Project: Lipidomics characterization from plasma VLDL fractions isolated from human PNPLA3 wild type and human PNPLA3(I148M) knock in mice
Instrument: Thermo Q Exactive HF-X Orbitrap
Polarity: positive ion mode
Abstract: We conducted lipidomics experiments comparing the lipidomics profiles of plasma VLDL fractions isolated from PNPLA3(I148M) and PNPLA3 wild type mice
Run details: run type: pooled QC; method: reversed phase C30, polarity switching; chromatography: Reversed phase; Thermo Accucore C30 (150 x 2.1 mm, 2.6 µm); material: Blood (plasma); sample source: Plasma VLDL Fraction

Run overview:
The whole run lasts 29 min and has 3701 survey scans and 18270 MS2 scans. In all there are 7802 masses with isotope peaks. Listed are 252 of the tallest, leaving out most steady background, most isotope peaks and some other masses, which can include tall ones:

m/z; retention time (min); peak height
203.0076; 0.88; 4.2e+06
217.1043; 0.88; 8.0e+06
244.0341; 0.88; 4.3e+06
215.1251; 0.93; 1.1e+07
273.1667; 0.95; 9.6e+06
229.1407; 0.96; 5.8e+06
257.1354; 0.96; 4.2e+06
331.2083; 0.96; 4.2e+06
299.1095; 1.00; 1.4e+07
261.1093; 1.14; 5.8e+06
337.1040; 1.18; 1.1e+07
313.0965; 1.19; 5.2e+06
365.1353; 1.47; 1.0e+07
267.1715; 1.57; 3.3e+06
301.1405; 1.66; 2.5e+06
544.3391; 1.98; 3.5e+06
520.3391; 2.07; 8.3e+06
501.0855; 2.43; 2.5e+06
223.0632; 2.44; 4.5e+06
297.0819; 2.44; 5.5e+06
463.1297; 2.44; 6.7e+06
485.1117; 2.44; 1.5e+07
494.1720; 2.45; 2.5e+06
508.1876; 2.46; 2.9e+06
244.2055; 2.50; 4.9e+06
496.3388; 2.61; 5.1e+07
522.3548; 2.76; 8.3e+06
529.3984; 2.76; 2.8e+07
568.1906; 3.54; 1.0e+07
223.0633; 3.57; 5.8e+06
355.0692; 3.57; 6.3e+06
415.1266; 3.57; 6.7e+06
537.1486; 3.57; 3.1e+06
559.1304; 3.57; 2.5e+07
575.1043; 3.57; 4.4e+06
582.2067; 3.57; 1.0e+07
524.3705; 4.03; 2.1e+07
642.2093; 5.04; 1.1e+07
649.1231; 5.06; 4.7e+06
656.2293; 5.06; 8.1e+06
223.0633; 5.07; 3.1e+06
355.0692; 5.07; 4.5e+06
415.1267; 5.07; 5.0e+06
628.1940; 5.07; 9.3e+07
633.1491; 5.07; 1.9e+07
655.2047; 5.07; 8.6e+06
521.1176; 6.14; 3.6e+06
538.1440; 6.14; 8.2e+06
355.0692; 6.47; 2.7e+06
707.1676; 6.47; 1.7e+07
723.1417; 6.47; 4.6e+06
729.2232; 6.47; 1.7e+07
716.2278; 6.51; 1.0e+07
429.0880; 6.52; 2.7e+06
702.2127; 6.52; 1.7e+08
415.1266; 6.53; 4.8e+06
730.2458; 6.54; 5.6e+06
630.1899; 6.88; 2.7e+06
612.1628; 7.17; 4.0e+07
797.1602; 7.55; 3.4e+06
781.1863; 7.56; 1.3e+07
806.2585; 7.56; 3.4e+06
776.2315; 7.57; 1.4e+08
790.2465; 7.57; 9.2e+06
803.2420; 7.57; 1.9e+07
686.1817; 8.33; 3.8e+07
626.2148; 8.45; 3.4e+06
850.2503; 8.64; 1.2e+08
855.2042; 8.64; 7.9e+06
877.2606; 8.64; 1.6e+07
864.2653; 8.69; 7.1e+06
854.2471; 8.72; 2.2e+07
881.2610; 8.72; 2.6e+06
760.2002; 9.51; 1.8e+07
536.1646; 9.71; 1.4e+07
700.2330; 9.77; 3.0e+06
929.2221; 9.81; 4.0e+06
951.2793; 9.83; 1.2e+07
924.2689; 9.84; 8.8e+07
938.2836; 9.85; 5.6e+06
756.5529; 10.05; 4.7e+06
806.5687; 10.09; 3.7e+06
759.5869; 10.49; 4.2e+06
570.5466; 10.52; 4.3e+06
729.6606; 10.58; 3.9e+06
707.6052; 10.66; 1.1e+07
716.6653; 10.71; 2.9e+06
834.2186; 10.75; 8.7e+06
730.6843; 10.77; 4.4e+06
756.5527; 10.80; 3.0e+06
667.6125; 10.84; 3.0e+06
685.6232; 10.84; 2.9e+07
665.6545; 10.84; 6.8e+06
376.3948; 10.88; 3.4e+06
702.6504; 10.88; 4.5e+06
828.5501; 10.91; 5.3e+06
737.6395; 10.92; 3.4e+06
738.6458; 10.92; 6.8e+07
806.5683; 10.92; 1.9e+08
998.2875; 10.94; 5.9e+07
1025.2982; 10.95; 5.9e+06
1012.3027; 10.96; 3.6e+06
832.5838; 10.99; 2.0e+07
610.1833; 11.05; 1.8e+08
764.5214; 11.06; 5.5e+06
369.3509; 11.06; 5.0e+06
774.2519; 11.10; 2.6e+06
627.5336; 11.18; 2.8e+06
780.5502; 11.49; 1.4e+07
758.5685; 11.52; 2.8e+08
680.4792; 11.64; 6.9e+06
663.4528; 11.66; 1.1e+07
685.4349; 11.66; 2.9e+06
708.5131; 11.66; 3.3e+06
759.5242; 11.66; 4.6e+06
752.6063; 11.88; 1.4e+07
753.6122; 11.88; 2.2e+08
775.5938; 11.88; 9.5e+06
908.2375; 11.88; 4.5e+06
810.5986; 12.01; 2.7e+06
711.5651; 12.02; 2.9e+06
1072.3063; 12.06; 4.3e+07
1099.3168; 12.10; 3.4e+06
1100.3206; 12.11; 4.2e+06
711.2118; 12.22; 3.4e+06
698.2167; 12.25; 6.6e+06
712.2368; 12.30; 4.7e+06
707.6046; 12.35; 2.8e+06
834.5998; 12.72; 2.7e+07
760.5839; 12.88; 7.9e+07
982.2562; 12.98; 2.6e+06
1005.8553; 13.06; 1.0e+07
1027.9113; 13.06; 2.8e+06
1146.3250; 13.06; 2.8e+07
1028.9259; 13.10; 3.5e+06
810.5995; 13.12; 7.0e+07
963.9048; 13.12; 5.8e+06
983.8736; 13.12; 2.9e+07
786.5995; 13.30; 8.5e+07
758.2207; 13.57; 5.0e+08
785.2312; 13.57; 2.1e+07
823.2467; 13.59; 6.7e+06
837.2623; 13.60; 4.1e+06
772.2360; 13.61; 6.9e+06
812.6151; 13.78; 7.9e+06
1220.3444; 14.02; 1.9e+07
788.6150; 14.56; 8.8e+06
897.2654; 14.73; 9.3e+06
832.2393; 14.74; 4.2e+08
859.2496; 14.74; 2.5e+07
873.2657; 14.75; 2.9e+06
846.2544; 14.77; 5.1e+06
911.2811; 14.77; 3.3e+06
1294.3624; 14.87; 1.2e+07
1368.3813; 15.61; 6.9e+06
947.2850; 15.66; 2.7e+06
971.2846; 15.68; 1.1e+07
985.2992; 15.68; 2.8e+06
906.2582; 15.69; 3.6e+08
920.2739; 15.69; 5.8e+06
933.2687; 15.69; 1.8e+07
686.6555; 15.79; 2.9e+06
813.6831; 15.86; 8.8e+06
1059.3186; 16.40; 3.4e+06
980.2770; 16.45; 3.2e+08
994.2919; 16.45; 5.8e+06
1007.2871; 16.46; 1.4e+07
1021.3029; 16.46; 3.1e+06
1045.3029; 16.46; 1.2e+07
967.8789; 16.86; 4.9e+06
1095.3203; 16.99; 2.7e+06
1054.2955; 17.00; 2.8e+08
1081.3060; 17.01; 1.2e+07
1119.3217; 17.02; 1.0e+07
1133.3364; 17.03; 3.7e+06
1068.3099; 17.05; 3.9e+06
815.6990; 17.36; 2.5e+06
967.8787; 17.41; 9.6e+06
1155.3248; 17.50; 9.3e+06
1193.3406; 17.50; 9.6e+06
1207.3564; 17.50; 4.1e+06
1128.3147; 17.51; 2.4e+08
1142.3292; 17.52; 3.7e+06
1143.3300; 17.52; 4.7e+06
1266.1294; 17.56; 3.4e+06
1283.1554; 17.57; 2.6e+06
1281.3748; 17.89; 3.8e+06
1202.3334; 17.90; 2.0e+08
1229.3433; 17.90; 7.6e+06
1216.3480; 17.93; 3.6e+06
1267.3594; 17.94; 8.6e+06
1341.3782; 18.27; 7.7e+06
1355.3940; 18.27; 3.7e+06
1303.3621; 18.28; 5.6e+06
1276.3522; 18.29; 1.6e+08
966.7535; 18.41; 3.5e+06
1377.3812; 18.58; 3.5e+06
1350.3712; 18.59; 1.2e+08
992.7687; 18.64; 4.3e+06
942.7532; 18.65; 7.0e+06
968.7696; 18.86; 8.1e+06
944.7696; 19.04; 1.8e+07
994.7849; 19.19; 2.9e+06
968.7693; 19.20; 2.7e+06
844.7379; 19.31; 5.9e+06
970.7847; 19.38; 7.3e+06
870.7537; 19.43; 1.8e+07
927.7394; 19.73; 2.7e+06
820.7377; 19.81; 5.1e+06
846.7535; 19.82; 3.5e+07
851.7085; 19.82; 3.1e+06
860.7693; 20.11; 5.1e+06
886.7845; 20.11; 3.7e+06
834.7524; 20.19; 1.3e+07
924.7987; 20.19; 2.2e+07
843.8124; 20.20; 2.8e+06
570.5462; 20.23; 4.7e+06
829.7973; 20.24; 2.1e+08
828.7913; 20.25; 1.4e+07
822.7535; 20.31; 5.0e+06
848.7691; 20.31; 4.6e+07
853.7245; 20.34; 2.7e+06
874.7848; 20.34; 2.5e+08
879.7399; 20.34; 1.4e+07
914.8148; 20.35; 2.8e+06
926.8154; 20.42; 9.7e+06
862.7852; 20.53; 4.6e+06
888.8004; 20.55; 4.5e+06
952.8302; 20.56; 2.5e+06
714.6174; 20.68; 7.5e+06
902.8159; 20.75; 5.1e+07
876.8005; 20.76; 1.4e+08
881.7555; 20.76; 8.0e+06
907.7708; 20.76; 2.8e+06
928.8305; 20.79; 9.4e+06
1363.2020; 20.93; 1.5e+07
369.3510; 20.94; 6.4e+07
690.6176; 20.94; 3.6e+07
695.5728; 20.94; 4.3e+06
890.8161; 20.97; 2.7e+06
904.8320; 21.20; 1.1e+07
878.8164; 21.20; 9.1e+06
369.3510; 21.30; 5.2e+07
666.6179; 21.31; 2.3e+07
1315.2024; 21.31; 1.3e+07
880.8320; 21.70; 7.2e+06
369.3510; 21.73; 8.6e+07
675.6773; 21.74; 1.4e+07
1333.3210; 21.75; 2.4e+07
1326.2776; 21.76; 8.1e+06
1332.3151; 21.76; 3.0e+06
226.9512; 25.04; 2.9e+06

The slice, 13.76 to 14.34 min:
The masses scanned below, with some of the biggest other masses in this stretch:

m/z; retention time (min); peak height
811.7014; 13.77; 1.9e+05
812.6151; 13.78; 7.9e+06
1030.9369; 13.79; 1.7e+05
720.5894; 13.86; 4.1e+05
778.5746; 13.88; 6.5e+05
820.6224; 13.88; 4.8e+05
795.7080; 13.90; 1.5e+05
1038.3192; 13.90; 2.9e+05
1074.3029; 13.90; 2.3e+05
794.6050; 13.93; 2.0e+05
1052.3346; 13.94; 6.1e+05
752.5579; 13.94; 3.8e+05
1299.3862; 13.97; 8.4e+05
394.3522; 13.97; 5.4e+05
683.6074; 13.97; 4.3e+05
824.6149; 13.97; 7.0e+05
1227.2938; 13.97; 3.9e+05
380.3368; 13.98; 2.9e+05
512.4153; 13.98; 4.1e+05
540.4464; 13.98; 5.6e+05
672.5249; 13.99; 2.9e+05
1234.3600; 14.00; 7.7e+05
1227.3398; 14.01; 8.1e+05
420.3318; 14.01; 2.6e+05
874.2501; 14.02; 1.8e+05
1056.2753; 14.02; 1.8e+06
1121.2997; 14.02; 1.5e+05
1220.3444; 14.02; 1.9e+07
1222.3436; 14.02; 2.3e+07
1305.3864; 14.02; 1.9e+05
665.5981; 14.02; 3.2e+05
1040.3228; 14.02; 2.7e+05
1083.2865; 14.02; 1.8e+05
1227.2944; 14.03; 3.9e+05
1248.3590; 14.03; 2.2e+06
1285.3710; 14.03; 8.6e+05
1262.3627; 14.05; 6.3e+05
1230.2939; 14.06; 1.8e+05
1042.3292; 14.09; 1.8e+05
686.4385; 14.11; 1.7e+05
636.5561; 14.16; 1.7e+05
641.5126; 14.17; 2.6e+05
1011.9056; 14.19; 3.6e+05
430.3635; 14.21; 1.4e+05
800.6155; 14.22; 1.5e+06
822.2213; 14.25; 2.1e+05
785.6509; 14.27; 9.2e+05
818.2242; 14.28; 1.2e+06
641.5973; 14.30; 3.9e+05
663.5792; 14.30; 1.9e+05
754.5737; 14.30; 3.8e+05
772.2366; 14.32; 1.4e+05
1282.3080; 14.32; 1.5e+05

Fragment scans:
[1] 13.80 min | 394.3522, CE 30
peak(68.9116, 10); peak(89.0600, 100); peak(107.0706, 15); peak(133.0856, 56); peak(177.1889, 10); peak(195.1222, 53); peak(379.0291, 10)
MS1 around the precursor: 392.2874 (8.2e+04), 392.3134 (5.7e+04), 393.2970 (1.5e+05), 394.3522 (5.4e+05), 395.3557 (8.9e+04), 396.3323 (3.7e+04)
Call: Likely formula C21H44O5 ([M+NH4]+, ion C21H48NO5+). Confidence 0.96. Likely class: Organooxygen compounds.
Fragment ions: 107.0706 C4H11O3+ | 195.1222 C8H19O5+
Chance of each structure for C21H44O5 [M+NH4]+: 2-[2-[2-(2-tridecoxyethoxy)ethoxy]ethoxy]ethanol, CCCCCCCCCCCCCOCCOCCOCCOCCO: 0.09 | 2-[2-[2-(2-tridecan-7-yloxyethoxy)ethoxy]ethoxy]ethanol, CCCCCCC(CCCCCC)OCCOCCOCCOCCO: 0.06 | CCCCCCCCCCCC(C)OCCOCCOCCOCCO (in silico): 0.04 | not listed: 0.81

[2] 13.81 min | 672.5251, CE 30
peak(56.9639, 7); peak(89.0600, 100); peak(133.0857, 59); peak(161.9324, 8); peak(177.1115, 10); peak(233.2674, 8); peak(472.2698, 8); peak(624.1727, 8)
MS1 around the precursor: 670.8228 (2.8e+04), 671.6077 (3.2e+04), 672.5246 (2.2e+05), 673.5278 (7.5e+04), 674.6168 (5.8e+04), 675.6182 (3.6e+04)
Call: Likely formula C34H70O11 ([M+NH4]+, ion C34H74NO11+). Confidence 0.88. Likely class: Organooxygen compounds.
Fragment ions: 89.0600 C4H9O2+ | 133.0857 C6H13O3+ | 177.1115 C8H17O4+
Chance of each structure for C34H70O11 [M+NH4]+: CCCCCCCCCCCCCCOCCOCCOCCOCCOCCOCCOCCOCCOCCOCCO: 0.28 | CCCCCCCCCCCCC(C)OCCOCCOCCOCCOCCOCCOCCOCCOCCOCCO (in silico): 0.05 | not listed: 0.67

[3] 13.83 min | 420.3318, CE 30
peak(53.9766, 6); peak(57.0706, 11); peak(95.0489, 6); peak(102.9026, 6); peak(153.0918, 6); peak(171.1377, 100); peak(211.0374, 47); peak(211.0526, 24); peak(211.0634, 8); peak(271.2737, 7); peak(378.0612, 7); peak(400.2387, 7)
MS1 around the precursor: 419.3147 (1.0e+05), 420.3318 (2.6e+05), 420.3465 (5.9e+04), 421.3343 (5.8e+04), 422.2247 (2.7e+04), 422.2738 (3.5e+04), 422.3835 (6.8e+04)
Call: [M+NH4]+ of C22H42O6; a weak lead is Triethylene glycol bis(2-ethylhexanoate), CCCCC(CC)C(=O)OCCOCCOCCOC(=O)C(CC)CCCC or something close to it. A better scan would help confirm this. Confidence 0.69.
Fragment ions: 57.0706 C4H9+ | 95.0489 C6H7O+ | 153.0918 C9H13O2+ | 171.1377 C10H19O2+
Chance of each structure for C22H42O6 [M+NH4]+: Triethylene glycol bis(2-ethylhexanoate), CCCCC(CC)C(=O)OCCOCCOCCOC(=O)C(CC)CCCC: 0.41 | 2-[2-(2-octanoyloxyethoxy)ethoxy]ethyl octanoate, CCCCCCCC(=O)OCCOCCOCCOC(=O)CCCCCCC: 0.03 | CCCC(CCC)C(=O)OCCOCCOCCOC(=O)C(CCC)CCC (in silico): 0.03 | not listed: 0.53

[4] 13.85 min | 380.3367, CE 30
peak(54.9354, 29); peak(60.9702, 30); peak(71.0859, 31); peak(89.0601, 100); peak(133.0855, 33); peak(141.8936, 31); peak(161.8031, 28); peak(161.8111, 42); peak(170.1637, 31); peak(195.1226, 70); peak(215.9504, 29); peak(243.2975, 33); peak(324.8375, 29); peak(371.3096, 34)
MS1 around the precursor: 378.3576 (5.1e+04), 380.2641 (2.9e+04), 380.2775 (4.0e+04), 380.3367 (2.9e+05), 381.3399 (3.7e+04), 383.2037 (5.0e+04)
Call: [M+NH4]+ of C20H42O5; probably 3,6,9,12-Tetraoxatetracosan-1-ol, CCCCCCCCCCCCOCCOCCOCCOCCO or a near isomer. Some main peaks are unassigned, so the spectrum may be mixed.

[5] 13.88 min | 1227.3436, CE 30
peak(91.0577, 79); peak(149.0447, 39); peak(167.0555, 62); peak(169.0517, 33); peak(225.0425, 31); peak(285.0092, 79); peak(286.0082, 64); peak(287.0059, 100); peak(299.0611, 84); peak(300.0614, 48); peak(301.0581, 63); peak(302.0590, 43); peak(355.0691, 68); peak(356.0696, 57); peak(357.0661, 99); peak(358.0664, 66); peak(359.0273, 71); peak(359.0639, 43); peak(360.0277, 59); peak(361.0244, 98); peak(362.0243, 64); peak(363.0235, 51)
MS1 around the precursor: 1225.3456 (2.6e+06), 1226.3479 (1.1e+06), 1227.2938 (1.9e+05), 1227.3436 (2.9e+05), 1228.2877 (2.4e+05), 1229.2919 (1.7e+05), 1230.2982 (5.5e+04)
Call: By mass alone: 149.0447 C5H9O5+.

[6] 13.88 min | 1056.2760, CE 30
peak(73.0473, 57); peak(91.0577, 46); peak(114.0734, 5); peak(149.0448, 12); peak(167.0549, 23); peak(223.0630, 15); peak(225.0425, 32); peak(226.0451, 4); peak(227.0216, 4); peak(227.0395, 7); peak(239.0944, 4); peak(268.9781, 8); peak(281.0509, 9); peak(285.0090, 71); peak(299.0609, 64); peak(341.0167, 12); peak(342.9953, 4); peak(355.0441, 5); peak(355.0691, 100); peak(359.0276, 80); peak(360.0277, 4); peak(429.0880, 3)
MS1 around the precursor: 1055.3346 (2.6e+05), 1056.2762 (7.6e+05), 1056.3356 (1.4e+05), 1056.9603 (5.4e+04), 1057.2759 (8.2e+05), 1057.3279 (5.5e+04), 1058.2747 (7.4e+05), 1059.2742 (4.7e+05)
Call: Likely siloxane background ion. Confidence 0.95.

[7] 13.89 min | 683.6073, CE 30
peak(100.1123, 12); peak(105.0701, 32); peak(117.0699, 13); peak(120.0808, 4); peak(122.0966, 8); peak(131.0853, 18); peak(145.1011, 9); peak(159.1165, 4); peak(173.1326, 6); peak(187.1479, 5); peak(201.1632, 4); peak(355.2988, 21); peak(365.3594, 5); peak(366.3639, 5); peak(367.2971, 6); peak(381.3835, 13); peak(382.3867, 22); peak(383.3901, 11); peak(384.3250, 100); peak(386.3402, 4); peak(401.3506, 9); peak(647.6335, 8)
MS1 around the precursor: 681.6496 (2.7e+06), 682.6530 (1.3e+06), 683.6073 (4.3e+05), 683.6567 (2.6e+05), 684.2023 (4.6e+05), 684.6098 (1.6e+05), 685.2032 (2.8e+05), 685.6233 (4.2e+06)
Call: By mass alone: 173.1326 C13H17+, 145.1011 C11H13+, 131.0853 C10H11+, 122.0966 C8H12N+, 117.0699 C9H9+, 105.0701 C8H9+, 100.1123 C6H14N+.

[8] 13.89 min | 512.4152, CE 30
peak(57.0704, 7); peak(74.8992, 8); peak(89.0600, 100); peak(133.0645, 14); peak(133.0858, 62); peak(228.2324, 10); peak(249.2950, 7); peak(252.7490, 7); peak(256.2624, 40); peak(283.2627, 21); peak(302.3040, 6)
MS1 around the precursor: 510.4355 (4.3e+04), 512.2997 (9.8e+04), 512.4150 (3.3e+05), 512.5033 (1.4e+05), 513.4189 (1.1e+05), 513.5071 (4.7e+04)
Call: [M+NH4]+ of C26H54O8; probably Dodecylheptaglycol, CCCCCCCCCCCCOCCOCCOCCOCCOCCOCCOCCO or a near isomer. Confidence 0.71. Likely class: Organooxygen compounds.
Fragment ions: 57.0704 C4H9+ | 89.0600 C4H9O2+ | 133.0645 C9H9O+ | 133.0858 C6H13O3+ | 228.2324 C14H30NO+

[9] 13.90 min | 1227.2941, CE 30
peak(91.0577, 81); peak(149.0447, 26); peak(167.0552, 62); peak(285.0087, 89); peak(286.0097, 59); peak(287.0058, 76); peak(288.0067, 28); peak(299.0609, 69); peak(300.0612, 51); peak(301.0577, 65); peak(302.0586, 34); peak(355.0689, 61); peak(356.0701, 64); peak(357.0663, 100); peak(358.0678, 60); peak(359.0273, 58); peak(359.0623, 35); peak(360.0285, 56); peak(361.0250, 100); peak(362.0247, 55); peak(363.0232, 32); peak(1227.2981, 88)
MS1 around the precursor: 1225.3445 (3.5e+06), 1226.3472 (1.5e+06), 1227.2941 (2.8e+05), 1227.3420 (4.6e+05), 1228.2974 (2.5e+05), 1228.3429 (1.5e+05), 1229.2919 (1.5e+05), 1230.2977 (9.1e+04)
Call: By mass alone: 149.0447 C5H9O5+. The spectrum may be mixed.

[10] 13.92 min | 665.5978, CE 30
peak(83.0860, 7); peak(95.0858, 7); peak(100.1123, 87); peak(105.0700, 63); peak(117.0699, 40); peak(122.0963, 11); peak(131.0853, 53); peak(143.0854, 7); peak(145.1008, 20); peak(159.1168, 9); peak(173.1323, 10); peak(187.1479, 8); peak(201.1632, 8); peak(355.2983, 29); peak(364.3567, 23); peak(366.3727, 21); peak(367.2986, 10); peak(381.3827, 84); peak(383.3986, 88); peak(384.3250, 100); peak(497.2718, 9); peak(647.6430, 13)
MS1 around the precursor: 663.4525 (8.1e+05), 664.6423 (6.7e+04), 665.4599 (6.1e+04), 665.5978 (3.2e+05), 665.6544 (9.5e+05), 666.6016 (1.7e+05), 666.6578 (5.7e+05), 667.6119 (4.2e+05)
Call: By mass alone: 173.1323 C13H17+, 159.1168 C12H15+, 143.0854 C11H11+, 131.0853 C10H11+, 122.0963 C8H12N+, 117.0699 C9H9+, 105.0700 C8H9+, 100.1123 C6H14N+, 95.0858 C7H11+, 83.0860 C6H11+. The spectrum may be mixed.

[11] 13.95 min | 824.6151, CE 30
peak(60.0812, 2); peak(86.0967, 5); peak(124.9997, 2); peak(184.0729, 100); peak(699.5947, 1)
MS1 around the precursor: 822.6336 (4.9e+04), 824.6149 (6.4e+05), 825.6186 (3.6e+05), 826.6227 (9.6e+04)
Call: Ion formula C47H87NO8P+; adduct and structure open. Confidence 1.00. Likely class: Glycerophospholipids.
Fragment ions: 86.0967 C5H12N+ | 184.0729 C5H15NO4P+

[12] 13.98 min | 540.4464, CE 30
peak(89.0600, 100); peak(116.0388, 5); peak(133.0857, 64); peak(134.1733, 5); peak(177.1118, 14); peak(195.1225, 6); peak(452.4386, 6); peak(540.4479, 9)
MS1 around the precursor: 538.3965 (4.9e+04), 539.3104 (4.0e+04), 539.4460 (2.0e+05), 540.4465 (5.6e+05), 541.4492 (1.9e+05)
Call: [M+NH4]+ of C28H58O8; a weak lead is CCCCCCCCCCCCCCOCCOCCOCCOCCOCCOCCOCCO or something close to it. Confidence 0.52. Likely class: Organooxygen compounds.
Fragment ions: 195.1225 C8H19O5+ | 540.4479 precursor
Chance of each structure for C28H58O8 [M+NH4]+: CCCCCCCCCCCCCCOCCOCCOCCOCCOCCOCCOCCO: 0.35 | not listed: 0.65

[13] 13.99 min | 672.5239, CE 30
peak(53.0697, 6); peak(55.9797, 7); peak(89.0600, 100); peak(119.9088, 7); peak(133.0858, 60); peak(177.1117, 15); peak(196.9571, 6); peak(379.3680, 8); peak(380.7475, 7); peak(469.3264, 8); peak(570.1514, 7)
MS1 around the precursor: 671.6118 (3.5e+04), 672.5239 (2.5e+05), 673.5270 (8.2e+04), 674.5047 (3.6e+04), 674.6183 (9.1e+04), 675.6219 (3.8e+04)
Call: Likely formula C34H70O11 ([M+NH4]+, ion C34H74NO11+). Confidence 0.87. Likely class: Organooxygen compounds.
Fragment ions: 89.0600 C4H9O2+ | 133.0858 C6H13O3+ | 177.1117 C8H17O4+
Chance of each structure for C34H70O11 [M+NH4]+: CCCCCCCCCCCCCCOCCOCCOCCOCCOCCOCCOCCOCCOCCOCCO: 0.28 | CCCCCCCCCCCCC(C)OCCOCCOCCOCCOCCOCCOCCOCCOCCOCCO (in silico): 0.05 | not listed: 0.67

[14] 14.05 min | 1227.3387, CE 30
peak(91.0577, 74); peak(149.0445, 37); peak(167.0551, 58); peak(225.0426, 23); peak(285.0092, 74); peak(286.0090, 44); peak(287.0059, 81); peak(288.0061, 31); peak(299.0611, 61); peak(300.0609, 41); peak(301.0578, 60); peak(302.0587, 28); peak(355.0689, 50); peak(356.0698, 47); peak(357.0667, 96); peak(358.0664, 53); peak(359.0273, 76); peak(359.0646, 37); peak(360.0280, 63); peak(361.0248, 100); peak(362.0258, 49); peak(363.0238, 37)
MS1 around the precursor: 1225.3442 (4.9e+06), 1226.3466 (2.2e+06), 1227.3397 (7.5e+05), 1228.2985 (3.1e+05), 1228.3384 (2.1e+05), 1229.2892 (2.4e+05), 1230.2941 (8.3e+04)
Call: By mass alone: 149.0445 C5H9O5+.

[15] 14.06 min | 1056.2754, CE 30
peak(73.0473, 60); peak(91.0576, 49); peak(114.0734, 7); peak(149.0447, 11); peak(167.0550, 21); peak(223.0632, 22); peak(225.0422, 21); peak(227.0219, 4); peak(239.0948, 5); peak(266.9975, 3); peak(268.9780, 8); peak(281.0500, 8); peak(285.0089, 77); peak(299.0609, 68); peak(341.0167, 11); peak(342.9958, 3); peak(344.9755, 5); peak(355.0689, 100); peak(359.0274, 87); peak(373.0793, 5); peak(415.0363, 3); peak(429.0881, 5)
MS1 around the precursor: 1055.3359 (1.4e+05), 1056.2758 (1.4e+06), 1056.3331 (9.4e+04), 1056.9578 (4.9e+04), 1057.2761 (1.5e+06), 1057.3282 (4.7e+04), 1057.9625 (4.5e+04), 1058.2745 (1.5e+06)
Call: Likely siloxane background ion. Confidence 0.95.

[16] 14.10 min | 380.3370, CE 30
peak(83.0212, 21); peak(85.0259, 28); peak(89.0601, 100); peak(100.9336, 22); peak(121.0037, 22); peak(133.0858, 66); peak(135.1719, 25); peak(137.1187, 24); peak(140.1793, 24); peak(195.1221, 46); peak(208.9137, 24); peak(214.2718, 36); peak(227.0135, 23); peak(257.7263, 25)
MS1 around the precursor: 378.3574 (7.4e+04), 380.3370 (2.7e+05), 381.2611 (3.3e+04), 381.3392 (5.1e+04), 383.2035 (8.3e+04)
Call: [M+NH4]+ of C20H42O5; probably 3,6,9,12-Tetraoxatetracosan-1-ol, CCCCCCCCCCCCOCCOCCOCCOCCO or a near isomer.

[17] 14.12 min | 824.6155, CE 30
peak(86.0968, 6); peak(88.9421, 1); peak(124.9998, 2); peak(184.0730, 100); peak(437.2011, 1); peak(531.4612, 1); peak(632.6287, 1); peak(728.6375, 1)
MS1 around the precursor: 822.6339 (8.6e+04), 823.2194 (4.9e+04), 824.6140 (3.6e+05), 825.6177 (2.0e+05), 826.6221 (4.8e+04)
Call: Ion formula C47H87NO8P+; adduct and structure open. Confidence 0.99. Likely class: Glycerophospholipids.
Fragment ions: 86.0968 C5H12N+ | 184.0730 C5H15NO4P+

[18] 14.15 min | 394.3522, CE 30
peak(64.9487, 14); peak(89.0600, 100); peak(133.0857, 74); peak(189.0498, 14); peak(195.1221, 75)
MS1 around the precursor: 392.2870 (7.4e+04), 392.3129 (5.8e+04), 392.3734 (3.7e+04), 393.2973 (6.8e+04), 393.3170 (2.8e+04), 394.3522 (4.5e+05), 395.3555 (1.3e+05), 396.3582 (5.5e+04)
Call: Ion formula C21H48NO5+; adduct and structure open. Confidence 0.90. Likely class: Organooxygen compounds.
Fragment ions: 195.1221 C8H19O5+
Chance of each structure for C21H44O5 [M+NH4]+: 2-[2-[2-(2-tridecoxyethoxy)ethoxy]ethoxy]ethanol, CCCCCCCCCCCCCOCCOCCOCCOCCO: 0.26 | 2-[2-[2-(2-tridecan-5-yloxyethoxy)ethoxy]ethoxy]ethanol, CCCCCCCCC(CCCC)OCCOCCOCCOCCO: 0.05 | 2-[2-[2-(2-tridecan-6-yloxyethoxy)ethoxy]ethoxy]ethanol, CCCCCCCC(CCCCC)OCCOCCOCCOCCO: 0.03 | 2-[2-[2-[2-(11-methyldodecoxy)ethoxy]ethoxy]ethoxy]ethanol, CC(C)CCCCCCCCCCOCCOCCOCCOCCO: 0.03 | not listed: 0.63

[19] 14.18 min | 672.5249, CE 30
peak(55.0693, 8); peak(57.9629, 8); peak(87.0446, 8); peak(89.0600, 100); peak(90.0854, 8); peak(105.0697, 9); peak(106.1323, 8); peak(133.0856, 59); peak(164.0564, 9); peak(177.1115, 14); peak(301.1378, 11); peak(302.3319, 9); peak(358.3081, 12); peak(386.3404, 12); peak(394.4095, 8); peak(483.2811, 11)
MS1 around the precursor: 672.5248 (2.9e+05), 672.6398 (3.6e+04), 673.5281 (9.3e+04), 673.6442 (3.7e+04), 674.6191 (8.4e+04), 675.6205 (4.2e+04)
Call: [M+NH4]+ of C34H70O11; a weak lead is CCCCCCCCCCCCCCOCCOCCOCCOCCOCCOCCOCCOCCOCCOCCO or something close to it. Confidence 0.52. Likely class: Organooxygen compounds.
Fragment ions: 87.0446 C4H7O2+ | 89.0600 C4H9O2+ | 105.0697 C8H9+ | 133.0856 C6H13O3+ | 164.0564 C5H10NO5+ | 177.1115 C8H17O4+
Chance of each structure for C34H70O11 [M+NH4]+: CCCCCCCCCCCCCCOCCOCCOCCOCCOCCOCCOCCOCCOCCOCCO: 0.37 | not listed: 0.63

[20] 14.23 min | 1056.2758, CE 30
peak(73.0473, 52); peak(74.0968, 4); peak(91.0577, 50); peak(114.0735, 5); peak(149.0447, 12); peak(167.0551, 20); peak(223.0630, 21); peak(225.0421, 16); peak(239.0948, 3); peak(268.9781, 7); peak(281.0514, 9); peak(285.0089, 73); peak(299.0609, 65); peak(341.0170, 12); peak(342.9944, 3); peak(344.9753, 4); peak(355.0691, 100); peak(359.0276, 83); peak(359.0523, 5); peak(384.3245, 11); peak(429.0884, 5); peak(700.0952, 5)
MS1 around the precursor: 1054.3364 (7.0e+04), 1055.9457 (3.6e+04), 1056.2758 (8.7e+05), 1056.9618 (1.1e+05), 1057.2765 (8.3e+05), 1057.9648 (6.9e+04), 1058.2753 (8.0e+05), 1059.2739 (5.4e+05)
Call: Likely siloxane background ion. Confidence 0.95.

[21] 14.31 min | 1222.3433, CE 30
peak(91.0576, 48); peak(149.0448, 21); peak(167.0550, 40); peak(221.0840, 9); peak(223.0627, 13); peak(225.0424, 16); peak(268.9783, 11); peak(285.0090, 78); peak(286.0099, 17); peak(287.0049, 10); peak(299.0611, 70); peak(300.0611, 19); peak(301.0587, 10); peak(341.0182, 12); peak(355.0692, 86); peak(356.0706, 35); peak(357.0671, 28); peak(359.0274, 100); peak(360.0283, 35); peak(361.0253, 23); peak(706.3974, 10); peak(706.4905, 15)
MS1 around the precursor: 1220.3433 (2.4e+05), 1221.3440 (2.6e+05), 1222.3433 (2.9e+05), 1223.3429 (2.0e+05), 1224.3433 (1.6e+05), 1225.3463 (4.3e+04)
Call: Likely siloxane background ion. Confidence 0.95.

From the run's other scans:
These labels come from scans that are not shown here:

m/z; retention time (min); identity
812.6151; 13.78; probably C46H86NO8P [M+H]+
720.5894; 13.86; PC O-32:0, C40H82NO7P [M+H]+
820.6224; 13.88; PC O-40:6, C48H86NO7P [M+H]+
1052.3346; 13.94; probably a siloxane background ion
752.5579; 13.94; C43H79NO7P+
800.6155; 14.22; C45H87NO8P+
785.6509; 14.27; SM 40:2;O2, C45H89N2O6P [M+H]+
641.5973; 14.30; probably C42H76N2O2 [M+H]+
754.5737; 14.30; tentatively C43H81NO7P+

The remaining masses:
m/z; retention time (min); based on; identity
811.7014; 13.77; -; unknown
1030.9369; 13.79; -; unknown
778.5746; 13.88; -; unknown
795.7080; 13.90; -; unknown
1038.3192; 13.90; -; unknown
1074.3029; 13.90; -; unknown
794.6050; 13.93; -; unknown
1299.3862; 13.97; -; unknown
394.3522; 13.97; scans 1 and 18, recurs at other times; probably C21H44O5 [M+NH4]+ (perhaps background, or a peak's tail)
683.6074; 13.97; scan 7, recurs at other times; unknown (perhaps background, or a peak's tail)
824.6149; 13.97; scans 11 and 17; C47H87NO8P+
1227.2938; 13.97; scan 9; unknown
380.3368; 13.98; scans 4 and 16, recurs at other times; likely 3,6,9,12-Tetraoxatetracosan-1-ol or an isomer, C20H42O5 [M+NH4]+ (the spectrum may be mixed), usually a lab contaminant (perhaps background, or a peak's tail)
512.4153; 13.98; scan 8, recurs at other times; likely Dodecylheptaglycol or an isomer, C26H54O8 [M+NH4]+, usually a lab contaminant (perhaps background, or a peak's tail)
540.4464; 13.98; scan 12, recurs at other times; tentatively CCCCCCCCCCCCCCOCCOCCOCCOCCOCCOCCOCCO or an isomer, C28H58O8 [M+NH4]+, usually a lab contaminant (perhaps background, or a peak's tail)
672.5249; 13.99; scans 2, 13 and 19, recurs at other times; tentatively CCCCCCCCCCCCCCOCCOCCOCCOCCOCCOCCOCCOCCOCCOCCO or an isomer, C34H70O11 [M+NH4]+, usually a lab contaminant (perhaps background, or a peak's tail)
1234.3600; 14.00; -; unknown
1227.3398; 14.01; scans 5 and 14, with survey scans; probably an isotope peak of 1222.3436
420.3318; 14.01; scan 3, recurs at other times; tentatively Triethylene glycol bis(2-ethylhexanoate) or an isomer, C22H42O6 [M+NH4]+, usually a lab contaminant (perhaps background, or a peak's tail)
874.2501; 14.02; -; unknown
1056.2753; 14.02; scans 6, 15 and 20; probably a siloxane background ion
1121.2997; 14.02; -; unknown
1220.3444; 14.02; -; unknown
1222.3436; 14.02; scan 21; probably a siloxane background ion
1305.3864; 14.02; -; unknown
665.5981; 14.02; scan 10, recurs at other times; unknown (perhaps background, or a peak's tail)
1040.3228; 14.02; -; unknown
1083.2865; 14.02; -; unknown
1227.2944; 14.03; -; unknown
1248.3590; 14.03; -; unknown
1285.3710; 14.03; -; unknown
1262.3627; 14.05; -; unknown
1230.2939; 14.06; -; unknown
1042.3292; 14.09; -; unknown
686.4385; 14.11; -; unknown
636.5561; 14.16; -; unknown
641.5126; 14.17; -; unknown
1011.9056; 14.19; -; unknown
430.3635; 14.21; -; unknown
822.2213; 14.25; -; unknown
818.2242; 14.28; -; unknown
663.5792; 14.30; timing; probably [M+Na]+ of the molecule that gives 641.5973 (C42H76N2O2)
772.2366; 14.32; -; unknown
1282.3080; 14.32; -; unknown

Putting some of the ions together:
- At 14.30 min, 2 masses probably come from one molecule, C42H76N2O2: 641.5973 [M+H]+ and 663.5792 [M+Na]+.